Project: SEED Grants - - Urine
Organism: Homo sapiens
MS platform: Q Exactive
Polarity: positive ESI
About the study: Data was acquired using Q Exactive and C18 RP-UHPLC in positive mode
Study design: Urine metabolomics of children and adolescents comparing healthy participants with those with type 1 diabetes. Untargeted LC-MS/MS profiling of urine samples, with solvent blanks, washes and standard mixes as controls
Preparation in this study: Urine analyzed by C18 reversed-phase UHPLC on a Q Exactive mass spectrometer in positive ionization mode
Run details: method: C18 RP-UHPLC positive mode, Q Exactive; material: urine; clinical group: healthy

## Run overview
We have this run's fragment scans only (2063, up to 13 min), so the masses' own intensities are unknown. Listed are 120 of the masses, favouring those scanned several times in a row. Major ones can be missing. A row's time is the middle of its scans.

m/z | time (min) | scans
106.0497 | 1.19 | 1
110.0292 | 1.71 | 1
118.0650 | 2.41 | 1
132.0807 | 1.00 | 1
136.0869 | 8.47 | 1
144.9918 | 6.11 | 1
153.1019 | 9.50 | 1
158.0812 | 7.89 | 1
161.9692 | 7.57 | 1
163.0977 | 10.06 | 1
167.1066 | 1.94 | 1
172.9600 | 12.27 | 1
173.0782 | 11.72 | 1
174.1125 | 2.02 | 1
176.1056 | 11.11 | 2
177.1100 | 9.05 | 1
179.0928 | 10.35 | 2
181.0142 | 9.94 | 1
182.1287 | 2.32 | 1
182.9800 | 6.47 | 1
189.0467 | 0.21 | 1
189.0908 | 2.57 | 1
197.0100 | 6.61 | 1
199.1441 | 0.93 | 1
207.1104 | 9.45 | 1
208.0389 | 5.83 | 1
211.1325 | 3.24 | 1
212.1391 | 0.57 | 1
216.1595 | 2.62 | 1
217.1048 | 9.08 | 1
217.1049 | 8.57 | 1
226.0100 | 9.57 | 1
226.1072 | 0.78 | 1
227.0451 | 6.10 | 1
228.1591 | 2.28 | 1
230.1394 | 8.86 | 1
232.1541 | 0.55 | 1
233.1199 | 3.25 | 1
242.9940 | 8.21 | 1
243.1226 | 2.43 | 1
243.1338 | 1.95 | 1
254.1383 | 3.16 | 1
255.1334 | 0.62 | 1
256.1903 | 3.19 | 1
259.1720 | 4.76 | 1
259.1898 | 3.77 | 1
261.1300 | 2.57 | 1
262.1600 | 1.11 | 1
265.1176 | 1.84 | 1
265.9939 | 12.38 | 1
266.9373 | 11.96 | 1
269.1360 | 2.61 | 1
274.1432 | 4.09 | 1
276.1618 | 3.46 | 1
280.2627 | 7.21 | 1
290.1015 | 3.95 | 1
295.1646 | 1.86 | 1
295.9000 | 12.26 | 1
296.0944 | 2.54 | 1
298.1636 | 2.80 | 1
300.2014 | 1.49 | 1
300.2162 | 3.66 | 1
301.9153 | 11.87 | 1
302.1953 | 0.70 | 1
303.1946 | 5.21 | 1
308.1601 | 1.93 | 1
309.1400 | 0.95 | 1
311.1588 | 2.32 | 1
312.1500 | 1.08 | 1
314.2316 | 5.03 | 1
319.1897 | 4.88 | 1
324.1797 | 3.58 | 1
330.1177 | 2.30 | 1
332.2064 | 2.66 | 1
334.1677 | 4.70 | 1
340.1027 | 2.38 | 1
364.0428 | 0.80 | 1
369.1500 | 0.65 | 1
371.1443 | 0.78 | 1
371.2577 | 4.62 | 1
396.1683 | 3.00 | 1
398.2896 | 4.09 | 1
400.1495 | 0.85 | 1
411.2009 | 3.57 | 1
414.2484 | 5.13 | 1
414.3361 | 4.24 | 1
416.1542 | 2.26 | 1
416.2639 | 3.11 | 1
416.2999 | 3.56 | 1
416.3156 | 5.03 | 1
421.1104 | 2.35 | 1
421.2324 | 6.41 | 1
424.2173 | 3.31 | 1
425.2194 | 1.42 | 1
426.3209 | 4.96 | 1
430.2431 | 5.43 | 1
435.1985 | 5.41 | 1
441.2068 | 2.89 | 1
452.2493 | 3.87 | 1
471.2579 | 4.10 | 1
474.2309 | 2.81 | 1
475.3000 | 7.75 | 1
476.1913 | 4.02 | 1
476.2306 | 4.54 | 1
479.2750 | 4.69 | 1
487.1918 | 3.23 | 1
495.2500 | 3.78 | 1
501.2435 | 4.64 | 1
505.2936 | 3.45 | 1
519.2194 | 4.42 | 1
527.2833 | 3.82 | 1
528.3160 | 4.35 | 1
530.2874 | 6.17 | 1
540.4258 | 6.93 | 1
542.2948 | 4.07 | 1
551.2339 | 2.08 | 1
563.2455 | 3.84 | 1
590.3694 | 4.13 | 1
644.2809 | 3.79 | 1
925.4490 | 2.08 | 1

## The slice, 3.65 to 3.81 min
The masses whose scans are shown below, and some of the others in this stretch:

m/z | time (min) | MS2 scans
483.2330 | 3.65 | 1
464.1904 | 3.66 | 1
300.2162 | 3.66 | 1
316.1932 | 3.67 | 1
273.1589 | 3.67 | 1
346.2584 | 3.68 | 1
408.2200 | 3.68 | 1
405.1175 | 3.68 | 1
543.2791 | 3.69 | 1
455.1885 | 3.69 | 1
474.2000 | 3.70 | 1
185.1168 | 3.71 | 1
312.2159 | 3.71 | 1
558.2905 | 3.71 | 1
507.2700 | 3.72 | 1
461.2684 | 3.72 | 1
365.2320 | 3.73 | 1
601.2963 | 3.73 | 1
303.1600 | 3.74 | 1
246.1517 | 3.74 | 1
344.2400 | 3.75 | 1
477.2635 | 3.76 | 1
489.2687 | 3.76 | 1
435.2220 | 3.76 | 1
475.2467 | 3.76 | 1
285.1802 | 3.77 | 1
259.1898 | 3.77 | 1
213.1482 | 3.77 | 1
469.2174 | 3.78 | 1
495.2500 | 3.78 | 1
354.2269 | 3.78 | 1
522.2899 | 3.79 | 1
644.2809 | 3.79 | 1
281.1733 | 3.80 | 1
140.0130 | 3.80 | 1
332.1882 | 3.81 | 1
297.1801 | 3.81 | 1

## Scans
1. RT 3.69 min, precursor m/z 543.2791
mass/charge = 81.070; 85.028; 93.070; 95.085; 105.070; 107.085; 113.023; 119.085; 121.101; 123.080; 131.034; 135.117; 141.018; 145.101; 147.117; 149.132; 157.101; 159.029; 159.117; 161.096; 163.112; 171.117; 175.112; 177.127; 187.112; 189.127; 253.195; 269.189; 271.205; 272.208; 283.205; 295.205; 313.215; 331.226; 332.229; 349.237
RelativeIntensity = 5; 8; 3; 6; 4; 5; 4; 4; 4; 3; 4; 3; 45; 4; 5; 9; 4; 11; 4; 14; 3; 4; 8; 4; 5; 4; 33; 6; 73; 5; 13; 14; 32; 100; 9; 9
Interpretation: Ion C27H43O11+, likely [M+H]+ of C27H42O11; structure open. (p = 0.91). Class: Steroids and steroid derivatives.
Annotated peaks: 81.070 = C6H9+; 85.028 = C4H5O2+; 95.085 = C7H11+; 107.085 = C8H11+; 113.023 = C5H5O3+; 121.101 = C9H13+; 141.018 = C6H5O4+; 145.101 = C11H13+; 147.117 = C11H15+; 149.132 = C11H17+; 159.029 = C6H7O5+; 159.117 = C12H15+; 161.096 = C11H13O+; 175.112 = C12H15O+; 177.127 = C12H17O+; 187.112 = C13H15O+; 253.195 = C19H25+; 269.189 = C19H25O+; 271.205 = C19H27O+; 283.205 = C20H27O+; 295.205 = C21H27O+; 313.215 = C21H29O2+; 331.226 = C21H31O3+; 349.237 = C21H33O4+
Structure candidates for C27H42O11 [M+H]+, most likely first: CC12CCC(OC3OC(C(=O)O)C(O)C(O)C3O)CC1CCC1C2C(=O)CC2(C)C1CCC2(O)C(O)CO: 23%; Cortolone-3-glucuronide, CC12CC(OC3OC(C(=O)O)C(O)C(O)C3O)CCC1CCC1C2C(=O)CC2(C)C1CCC2(O)C(O)CO: 13%; CC12CCC(O)CC1CCC1C2C(O)CC2(C)C1CCC2(O)C(=O)COC1OC(C(=O)O)C(O)C(O)C1O: 5%; other: 59%

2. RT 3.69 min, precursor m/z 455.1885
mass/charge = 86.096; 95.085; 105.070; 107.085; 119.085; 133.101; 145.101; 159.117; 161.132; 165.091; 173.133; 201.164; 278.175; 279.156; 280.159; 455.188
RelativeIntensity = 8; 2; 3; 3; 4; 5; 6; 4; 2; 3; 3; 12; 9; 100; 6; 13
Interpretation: Ion C20H32NaO10+, likely [M+Na]+ of C20H32O10; structure open. (p = 0.74).
Annotated peaks: 119.085 = C9H11+; 133.101 = C10H13+; 145.101 = C11H13+; 159.117 = C12H15+; 201.164 = C15H21+; 279.156 = C14H24NaO4+; 455.188 = C20H32NaO10+ precursor

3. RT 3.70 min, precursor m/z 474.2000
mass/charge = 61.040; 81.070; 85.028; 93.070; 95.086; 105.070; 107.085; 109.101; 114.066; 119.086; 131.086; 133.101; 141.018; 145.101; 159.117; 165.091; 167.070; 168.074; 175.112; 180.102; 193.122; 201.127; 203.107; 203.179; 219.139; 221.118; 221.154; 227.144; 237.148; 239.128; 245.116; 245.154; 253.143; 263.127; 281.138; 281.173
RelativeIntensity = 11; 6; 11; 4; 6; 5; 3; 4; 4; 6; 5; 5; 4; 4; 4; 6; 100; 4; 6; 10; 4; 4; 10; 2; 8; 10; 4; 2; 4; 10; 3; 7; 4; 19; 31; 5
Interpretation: Fragments with one fitting formula: 119.086 C9H11+, 105.070 C8H9+, 95.086 C7H11+, 85.028 C4H5O2+, 81.070 C6H9+. No confident formula. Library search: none.

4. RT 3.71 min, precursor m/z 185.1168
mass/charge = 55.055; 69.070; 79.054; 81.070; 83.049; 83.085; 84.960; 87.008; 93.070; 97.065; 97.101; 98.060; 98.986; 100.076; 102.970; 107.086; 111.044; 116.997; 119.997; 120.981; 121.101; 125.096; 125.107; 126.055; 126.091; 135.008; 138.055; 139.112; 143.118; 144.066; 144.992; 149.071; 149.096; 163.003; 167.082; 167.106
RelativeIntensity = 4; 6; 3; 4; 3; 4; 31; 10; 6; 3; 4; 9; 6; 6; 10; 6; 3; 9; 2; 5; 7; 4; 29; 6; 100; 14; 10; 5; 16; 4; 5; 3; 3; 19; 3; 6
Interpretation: Best ion formula, uncertain: C10H17O3+. Much of the strong signal is not assigned to this ion.

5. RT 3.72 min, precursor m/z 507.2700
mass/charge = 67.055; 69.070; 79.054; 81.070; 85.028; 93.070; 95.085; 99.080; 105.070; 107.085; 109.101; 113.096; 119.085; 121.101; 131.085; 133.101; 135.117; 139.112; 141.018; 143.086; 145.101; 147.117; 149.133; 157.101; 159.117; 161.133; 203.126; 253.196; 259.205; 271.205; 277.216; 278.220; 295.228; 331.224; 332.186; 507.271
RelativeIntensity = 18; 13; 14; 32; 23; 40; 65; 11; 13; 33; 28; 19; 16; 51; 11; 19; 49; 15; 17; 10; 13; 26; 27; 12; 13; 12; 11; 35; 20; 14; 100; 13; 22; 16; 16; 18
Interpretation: Fragments with one fitting formula: 161.133 C12H17+, 159.117 C12H15+, 157.101 C12H13+, 149.133 C11H17+, 147.117 C11H15+, 145.101 C11H13+, 143.086 C11H11+, 141.018 C6H5O4+, 139.112 C9H15O+, 135.117 C10H15+, 133.101 C10H13+, 131.085 C10H11+, 121.101 C9H13+, 119.085 C9H11+, 113.096 C7H13O+, 109.101 C8H13+, 107.085 C8H11+, 105.070 C8H9+, 99.080 C6H11O+, 95.085 C7H11+, 93.070 C7H9+, 85.028 C4H5O2+, 81.070 C6H9+, 79.054 C6H7+, 69.070 C5H9+, 67.055 C5H7+. Ranked ion formulas (unconfirmed): C26H39N2O8+, score 0.43. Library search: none.

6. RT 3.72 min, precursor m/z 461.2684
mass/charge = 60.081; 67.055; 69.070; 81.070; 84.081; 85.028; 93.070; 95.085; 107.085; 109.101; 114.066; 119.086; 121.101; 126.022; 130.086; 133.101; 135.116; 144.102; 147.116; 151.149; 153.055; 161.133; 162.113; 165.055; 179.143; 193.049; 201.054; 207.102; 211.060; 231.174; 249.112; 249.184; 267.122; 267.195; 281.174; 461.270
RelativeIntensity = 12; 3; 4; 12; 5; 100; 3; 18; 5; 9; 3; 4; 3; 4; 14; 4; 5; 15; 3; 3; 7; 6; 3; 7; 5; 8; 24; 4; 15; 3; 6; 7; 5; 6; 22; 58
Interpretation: Fragments with one fitting formula: 161.133 C12H17+, 153.055 C8H9O3+, 144.102 C7H14NO2+, 130.086 C6H12NO2+, 109.101 C8H13+, 95.085 C7H11+, 85.028 C4H5O2+, 81.070 C6H9+, 60.081 C3H10N+. Possible markers: 85.028 (the acylcarnitine marker). Ranked ion formulas (unconfirmed): C22H41N2O6S+, score 0.16. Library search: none.

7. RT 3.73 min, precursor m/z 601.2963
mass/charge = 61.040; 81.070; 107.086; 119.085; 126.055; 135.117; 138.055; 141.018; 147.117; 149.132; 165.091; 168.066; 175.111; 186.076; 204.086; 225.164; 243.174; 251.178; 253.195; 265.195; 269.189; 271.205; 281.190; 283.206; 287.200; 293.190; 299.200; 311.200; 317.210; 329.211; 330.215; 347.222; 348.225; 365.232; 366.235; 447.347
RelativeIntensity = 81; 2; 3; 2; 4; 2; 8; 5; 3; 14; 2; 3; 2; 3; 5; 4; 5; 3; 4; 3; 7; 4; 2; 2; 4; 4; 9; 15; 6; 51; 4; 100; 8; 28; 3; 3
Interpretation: Fragments with one fitting formula: 149.132 C11H17+, 138.055 C7H8NO2+. Ranked ion formulas (unconfirmed): C28H45N2O12+, score 0.40. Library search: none.

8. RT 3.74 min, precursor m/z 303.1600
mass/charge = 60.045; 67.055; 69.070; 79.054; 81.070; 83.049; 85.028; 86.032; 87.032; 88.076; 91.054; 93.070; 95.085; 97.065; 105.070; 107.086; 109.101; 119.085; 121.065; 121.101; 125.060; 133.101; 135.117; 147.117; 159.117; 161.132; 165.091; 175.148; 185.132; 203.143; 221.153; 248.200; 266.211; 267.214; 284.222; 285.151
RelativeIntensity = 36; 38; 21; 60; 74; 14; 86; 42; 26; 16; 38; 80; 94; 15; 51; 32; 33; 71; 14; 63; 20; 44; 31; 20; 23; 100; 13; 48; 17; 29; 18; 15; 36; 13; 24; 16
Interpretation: Neutral losses: H2O to 285.151. Fragments with one fitting formula: 161.132 C12H17+, 159.117 C12H15+, 147.117 C11H15+, 135.117 C10H15+, 133.101 C10H13+, 125.060 C7H9O2+, 121.101 C9H13+, 121.065 C8H9O+, 119.085 C9H11+, 109.101 C8H13+, 107.086 C8H11+, 105.070 C8H9+, 97.065 C6H9O+, 95.085 C7H11+, 93.070 C7H9+, 91.054 C7H7+, 88.076 C4H10NO+, 85.028 C4H5O2+, 83.049 C5H7O+, 81.070 C6H9+, 79.054 C6H7+, 69.070 C5H9+, 67.055 C5H7+, 60.045 C2H6NO+. Possible markers: 91.054 (benzyl or tropylium). No confident formula. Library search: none.

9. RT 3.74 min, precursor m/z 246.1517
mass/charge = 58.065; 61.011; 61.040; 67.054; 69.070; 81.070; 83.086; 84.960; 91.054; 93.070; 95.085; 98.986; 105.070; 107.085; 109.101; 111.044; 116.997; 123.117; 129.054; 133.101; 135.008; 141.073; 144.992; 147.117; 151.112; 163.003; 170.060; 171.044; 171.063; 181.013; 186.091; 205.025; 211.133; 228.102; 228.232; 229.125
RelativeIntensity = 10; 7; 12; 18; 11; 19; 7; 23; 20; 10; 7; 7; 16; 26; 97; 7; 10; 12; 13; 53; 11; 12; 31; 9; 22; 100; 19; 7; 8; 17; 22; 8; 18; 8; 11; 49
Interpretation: Ion C12H24NO2S+, likely [M+NH4]+ of C12H20O2S; structure open. (p = 0.76).
Annotated peaks: 61.011 = C2H5S+; 67.054 = C5H7+; 69.070 = C5H9+; 81.070 = C6H9+; 83.086 = C6H11+; 91.054 = C7H7+; 93.070 = C7H9+; 95.085 = C7H11+; 105.070 = C8H9+; 107.085 = C8H11+; 109.101 = C8H13+; 111.044 = C6H7O2+; 123.117 = C9H15+; 133.101 = C10H13+; 141.073 = C8H13S+; 147.117 = C11H15+; 151.112 = C10H15O+; 229.125 = C12H21O2S+ (NH3 lost)

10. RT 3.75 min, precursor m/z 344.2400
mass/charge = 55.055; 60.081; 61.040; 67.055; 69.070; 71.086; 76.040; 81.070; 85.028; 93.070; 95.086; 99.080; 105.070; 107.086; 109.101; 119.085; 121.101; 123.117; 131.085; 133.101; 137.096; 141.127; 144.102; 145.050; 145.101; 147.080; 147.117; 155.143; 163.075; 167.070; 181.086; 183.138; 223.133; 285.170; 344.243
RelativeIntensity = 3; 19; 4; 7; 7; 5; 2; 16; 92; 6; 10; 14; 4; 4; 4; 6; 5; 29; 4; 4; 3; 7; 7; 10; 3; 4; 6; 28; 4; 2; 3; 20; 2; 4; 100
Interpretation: Ion C18H34NO5+, likely [M+H]+ of C18H33NO5; structure open. (p = 0.71).
Annotated peaks: 60.081 = C3H10N+; 67.055 = C5H7+; 69.070 = C5H9+; 71.086 = C5H11+; 81.070 = C6H9+; 85.028 = C4H5O2+; 93.070 = C7H9+; 95.086 = C7H11+; 99.080 = C6H11O+; 105.070 = C8H9+; 107.086 = C8H11+; 109.101 = C8H13+; 119.085 = C9H11+; 121.101 = C9H13+; 123.117 = C9H15+; 133.101 = C10H13+; 141.127 = C9H17O+; 144.102 = C7H14NO2+; 145.050 = C6H9O4+; 147.117 = C11H15+; 155.143 = C10H19O+; 163.075 = C10H11O2+; 183.138 = C11H19O2+; 285.170 = C15H25O5+ (C3H9N lost); 344.243 = C18H34NO5+ precursor

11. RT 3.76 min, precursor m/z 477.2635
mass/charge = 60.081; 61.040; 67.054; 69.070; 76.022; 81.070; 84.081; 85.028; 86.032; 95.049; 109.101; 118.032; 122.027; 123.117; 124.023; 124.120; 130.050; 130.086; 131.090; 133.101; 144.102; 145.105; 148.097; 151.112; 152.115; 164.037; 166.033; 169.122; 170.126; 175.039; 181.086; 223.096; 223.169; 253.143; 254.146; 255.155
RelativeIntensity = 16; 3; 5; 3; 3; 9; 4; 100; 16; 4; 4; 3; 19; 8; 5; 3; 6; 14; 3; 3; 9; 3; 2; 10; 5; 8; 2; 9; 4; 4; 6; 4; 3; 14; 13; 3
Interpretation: Best ion formula, uncertain: C22H41N2O7S+. A better scan would help confirm this. (p = 0.69).
Annotated peaks: 60.081 = C3H10N+; 67.054 = C5H7+; 81.070 = C6H9+; 85.028 = C4H5O2+; 109.101 = C8H13+; 122.027 = C3H8NO2S+; 123.117 = C9H15+; 130.050 = C5H8NO3+; 130.086 = C6H12NO2+; 144.102 = C7H14NO2+; 151.112 = C10H15O+; 164.037 = C5H10NO3S+; 169.122 = C10H17O2+; 175.039 = C10H7O3+; 181.086 = C10H13O3+; 223.096 = C12H15O4+; 253.143 = C14H21O4+

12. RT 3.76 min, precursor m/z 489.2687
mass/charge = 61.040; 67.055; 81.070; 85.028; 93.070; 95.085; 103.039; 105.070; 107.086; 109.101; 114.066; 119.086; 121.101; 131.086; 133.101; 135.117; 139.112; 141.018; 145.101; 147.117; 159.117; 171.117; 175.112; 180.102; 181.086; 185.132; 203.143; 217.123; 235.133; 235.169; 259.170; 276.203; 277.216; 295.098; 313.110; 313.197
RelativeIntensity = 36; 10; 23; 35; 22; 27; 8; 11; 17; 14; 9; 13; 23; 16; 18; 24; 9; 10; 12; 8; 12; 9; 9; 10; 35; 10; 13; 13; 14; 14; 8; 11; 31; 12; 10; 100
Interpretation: Best ion formula, uncertain: C24H41O10+. Another ion of the same compound would help confirm this. (p = 0.72).
Annotated peaks: 67.055 = C5H7+; 81.070 = C6H9+; 85.028 = C4H5O2+; 93.070 = C7H9+; 95.085 = C7H11+; 103.039 = C4H7O3+; 105.070 = C8H9+; 107.086 = C8H11+; 109.101 = C8H13+; 119.086 = C9H11+; 121.101 = C9H13+; 131.086 = C10H11+; 133.101 = C10H13+; 135.117 = C10H15+; 139.112 = C9H15O+; 141.018 = C6H5O4+; 145.101 = C11H13+; 147.117 = C11H15+; 159.117 = C12H15+; 171.117 = C13H15+; 175.112 = C12H15O+; 181.086 = C10H13O3+; 185.132 = C14H17+; 203.143 = C14H19O+; 217.123 = C14H17O2+; 235.133 = C14H19O3+; 235.169 = C15H23O2+; 259.170 = C17H23O2+; 277.216 = C18H29O2+

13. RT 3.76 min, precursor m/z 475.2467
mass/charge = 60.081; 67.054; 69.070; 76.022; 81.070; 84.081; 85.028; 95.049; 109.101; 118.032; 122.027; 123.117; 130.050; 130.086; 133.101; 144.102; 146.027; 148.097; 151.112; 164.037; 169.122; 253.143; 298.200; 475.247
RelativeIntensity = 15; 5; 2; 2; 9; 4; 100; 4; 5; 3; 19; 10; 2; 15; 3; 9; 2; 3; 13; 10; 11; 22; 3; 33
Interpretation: Best ion formula, uncertain: C22H39N2O7S+. (p = 0.79).
Annotated peaks: 60.081 = C3H10N+; 67.054 = C5H7+; 81.070 = C6H9+; 85.028 = C4H5O2+; 95.049 = C6H7O+; 109.101 = C8H13+; 122.027 = C3H8NO2S+; 123.117 = C9H15+; 130.086 = C6H12NO2+; 144.102 = C7H14NO2+; 151.112 = C10H15O+; 164.037 = C5H10NO3S+; 169.122 = C10H17O2+; 253.143 = C14H21O4+; 475.247 = C22H39N2O7S+ precursor

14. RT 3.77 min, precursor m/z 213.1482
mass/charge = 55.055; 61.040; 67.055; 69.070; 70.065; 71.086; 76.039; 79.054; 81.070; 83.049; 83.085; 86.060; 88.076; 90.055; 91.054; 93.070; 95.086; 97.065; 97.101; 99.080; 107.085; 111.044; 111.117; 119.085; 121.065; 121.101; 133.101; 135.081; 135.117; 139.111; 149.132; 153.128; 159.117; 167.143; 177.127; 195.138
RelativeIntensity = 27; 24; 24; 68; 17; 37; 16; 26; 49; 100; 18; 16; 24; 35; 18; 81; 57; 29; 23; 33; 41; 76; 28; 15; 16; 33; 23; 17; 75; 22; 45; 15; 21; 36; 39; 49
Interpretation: Neutral losses: H2O to 195.138, 2 H2O to 177.127, CH2O2 to 167.143, CH2O2 + H2O to 149.132. Fragments with one fitting formula: 153.128 C10H17O+, 149.132 C11H17+, 135.117 C10H15+, 121.101 C9H13+, 111.117 C8H15+, 111.044 C6H7O2+, 107.085 C8H11+, 99.080 C6H11O+, 97.101 C7H13+, 97.065 C6H9O+, 95.086 C7H11+, 93.070 C7H9+, 83.085 C6H11+, 83.049 C5H7O+, 81.070 C6H9+, 79.054 C6H7+, 71.086 C5H11+, 69.070 C5H9+, 67.055 C5H7+, 55.055 C4H7+. No confident formula. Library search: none.

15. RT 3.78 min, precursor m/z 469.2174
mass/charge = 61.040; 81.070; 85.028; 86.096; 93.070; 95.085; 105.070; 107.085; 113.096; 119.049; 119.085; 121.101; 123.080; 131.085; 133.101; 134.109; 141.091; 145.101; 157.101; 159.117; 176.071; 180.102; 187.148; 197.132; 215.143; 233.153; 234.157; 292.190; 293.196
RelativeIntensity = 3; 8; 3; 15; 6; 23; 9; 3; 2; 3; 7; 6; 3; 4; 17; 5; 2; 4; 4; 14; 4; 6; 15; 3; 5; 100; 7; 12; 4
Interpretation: Ranked ion formulas (unconfirmed): C22H33N2O9+, score 0.65. If C22H33N2O9+: assigned ions: 292.190 C17H26NO3+, 233.153 C15H21O2+, 215.143 C15H19O+, 187.148 C14H19+, 180.102 C10H14NO2+, 159.117 C12H15+, 145.101 C11H13+, 133.101 C10H13+, 131.085 C10H11+, 121.101 C9H13+, 119.085 C9H11+, 105.070 C8H9+, 95.085 C7H11+, 93.070 C7H9+, 86.096 C5H12N+, 81.070 C6H9+. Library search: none.

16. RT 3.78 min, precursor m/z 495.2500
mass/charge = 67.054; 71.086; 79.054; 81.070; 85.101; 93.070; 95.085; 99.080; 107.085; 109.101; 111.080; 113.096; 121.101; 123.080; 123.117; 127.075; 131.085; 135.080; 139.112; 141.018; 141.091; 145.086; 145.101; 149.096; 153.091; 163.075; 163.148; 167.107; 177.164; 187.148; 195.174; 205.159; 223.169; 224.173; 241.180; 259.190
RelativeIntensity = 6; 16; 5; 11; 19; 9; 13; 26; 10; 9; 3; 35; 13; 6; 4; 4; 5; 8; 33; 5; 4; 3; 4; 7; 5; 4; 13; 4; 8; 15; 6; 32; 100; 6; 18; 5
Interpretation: Fragments with one fitting formula: 163.148 C12H19+, 149.096 C10H13O+, 141.018 C6H5O4+, 139.112 C9H15O+, 135.080 C9H11O+, 123.080 C8H11O+, 121.101 C9H13+, 113.096 C7H13O+, 109.101 C8H13+, 107.085 C8H11+, 99.080 C6H11O+, 95.085 C7H11+, 93.070 C7H9+, 85.101 C6H13+, 81.070 C6H9+, 71.086 C5H11+, 67.054 C5H7+. Ranked ion formulas (unconfirmed): C26H40O7P+, score 0.34. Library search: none.

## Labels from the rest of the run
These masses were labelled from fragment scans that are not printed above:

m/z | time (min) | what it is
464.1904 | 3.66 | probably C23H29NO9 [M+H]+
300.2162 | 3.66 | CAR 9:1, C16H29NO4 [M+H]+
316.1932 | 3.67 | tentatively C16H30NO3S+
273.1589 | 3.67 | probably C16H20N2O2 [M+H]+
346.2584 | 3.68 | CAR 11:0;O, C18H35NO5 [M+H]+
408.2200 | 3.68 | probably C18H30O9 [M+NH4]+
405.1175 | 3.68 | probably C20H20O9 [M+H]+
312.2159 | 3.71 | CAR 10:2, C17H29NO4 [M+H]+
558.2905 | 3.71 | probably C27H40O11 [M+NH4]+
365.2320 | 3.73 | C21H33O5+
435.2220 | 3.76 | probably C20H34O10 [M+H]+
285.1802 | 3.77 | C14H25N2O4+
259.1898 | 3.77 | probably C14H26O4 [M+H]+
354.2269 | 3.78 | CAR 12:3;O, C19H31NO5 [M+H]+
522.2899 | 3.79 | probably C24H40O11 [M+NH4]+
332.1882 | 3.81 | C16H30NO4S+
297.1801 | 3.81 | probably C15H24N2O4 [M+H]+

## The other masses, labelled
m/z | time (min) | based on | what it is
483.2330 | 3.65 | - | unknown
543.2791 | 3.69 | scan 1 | probably C27H42O11 [M+H]+
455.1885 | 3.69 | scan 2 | probably C20H32O10 [M+Na]+
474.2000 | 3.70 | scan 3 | unknown
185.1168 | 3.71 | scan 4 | tentatively C10H17O3+ (the spectrum may be mixed)
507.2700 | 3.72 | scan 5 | unknown
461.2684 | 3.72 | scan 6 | unknown
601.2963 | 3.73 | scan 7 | unknown
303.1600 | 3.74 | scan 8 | unknown
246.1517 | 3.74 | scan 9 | probably C12H20O2S [M+NH4]+
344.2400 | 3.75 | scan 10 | probably C18H33NO5 [M+H]+
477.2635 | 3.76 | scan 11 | tentatively C22H41N2O7S+
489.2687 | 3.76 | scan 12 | tentatively C24H41O10+
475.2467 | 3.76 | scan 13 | tentatively C22H39N2O7S+
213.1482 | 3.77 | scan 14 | unknown
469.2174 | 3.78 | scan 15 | unknown
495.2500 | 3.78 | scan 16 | unknown
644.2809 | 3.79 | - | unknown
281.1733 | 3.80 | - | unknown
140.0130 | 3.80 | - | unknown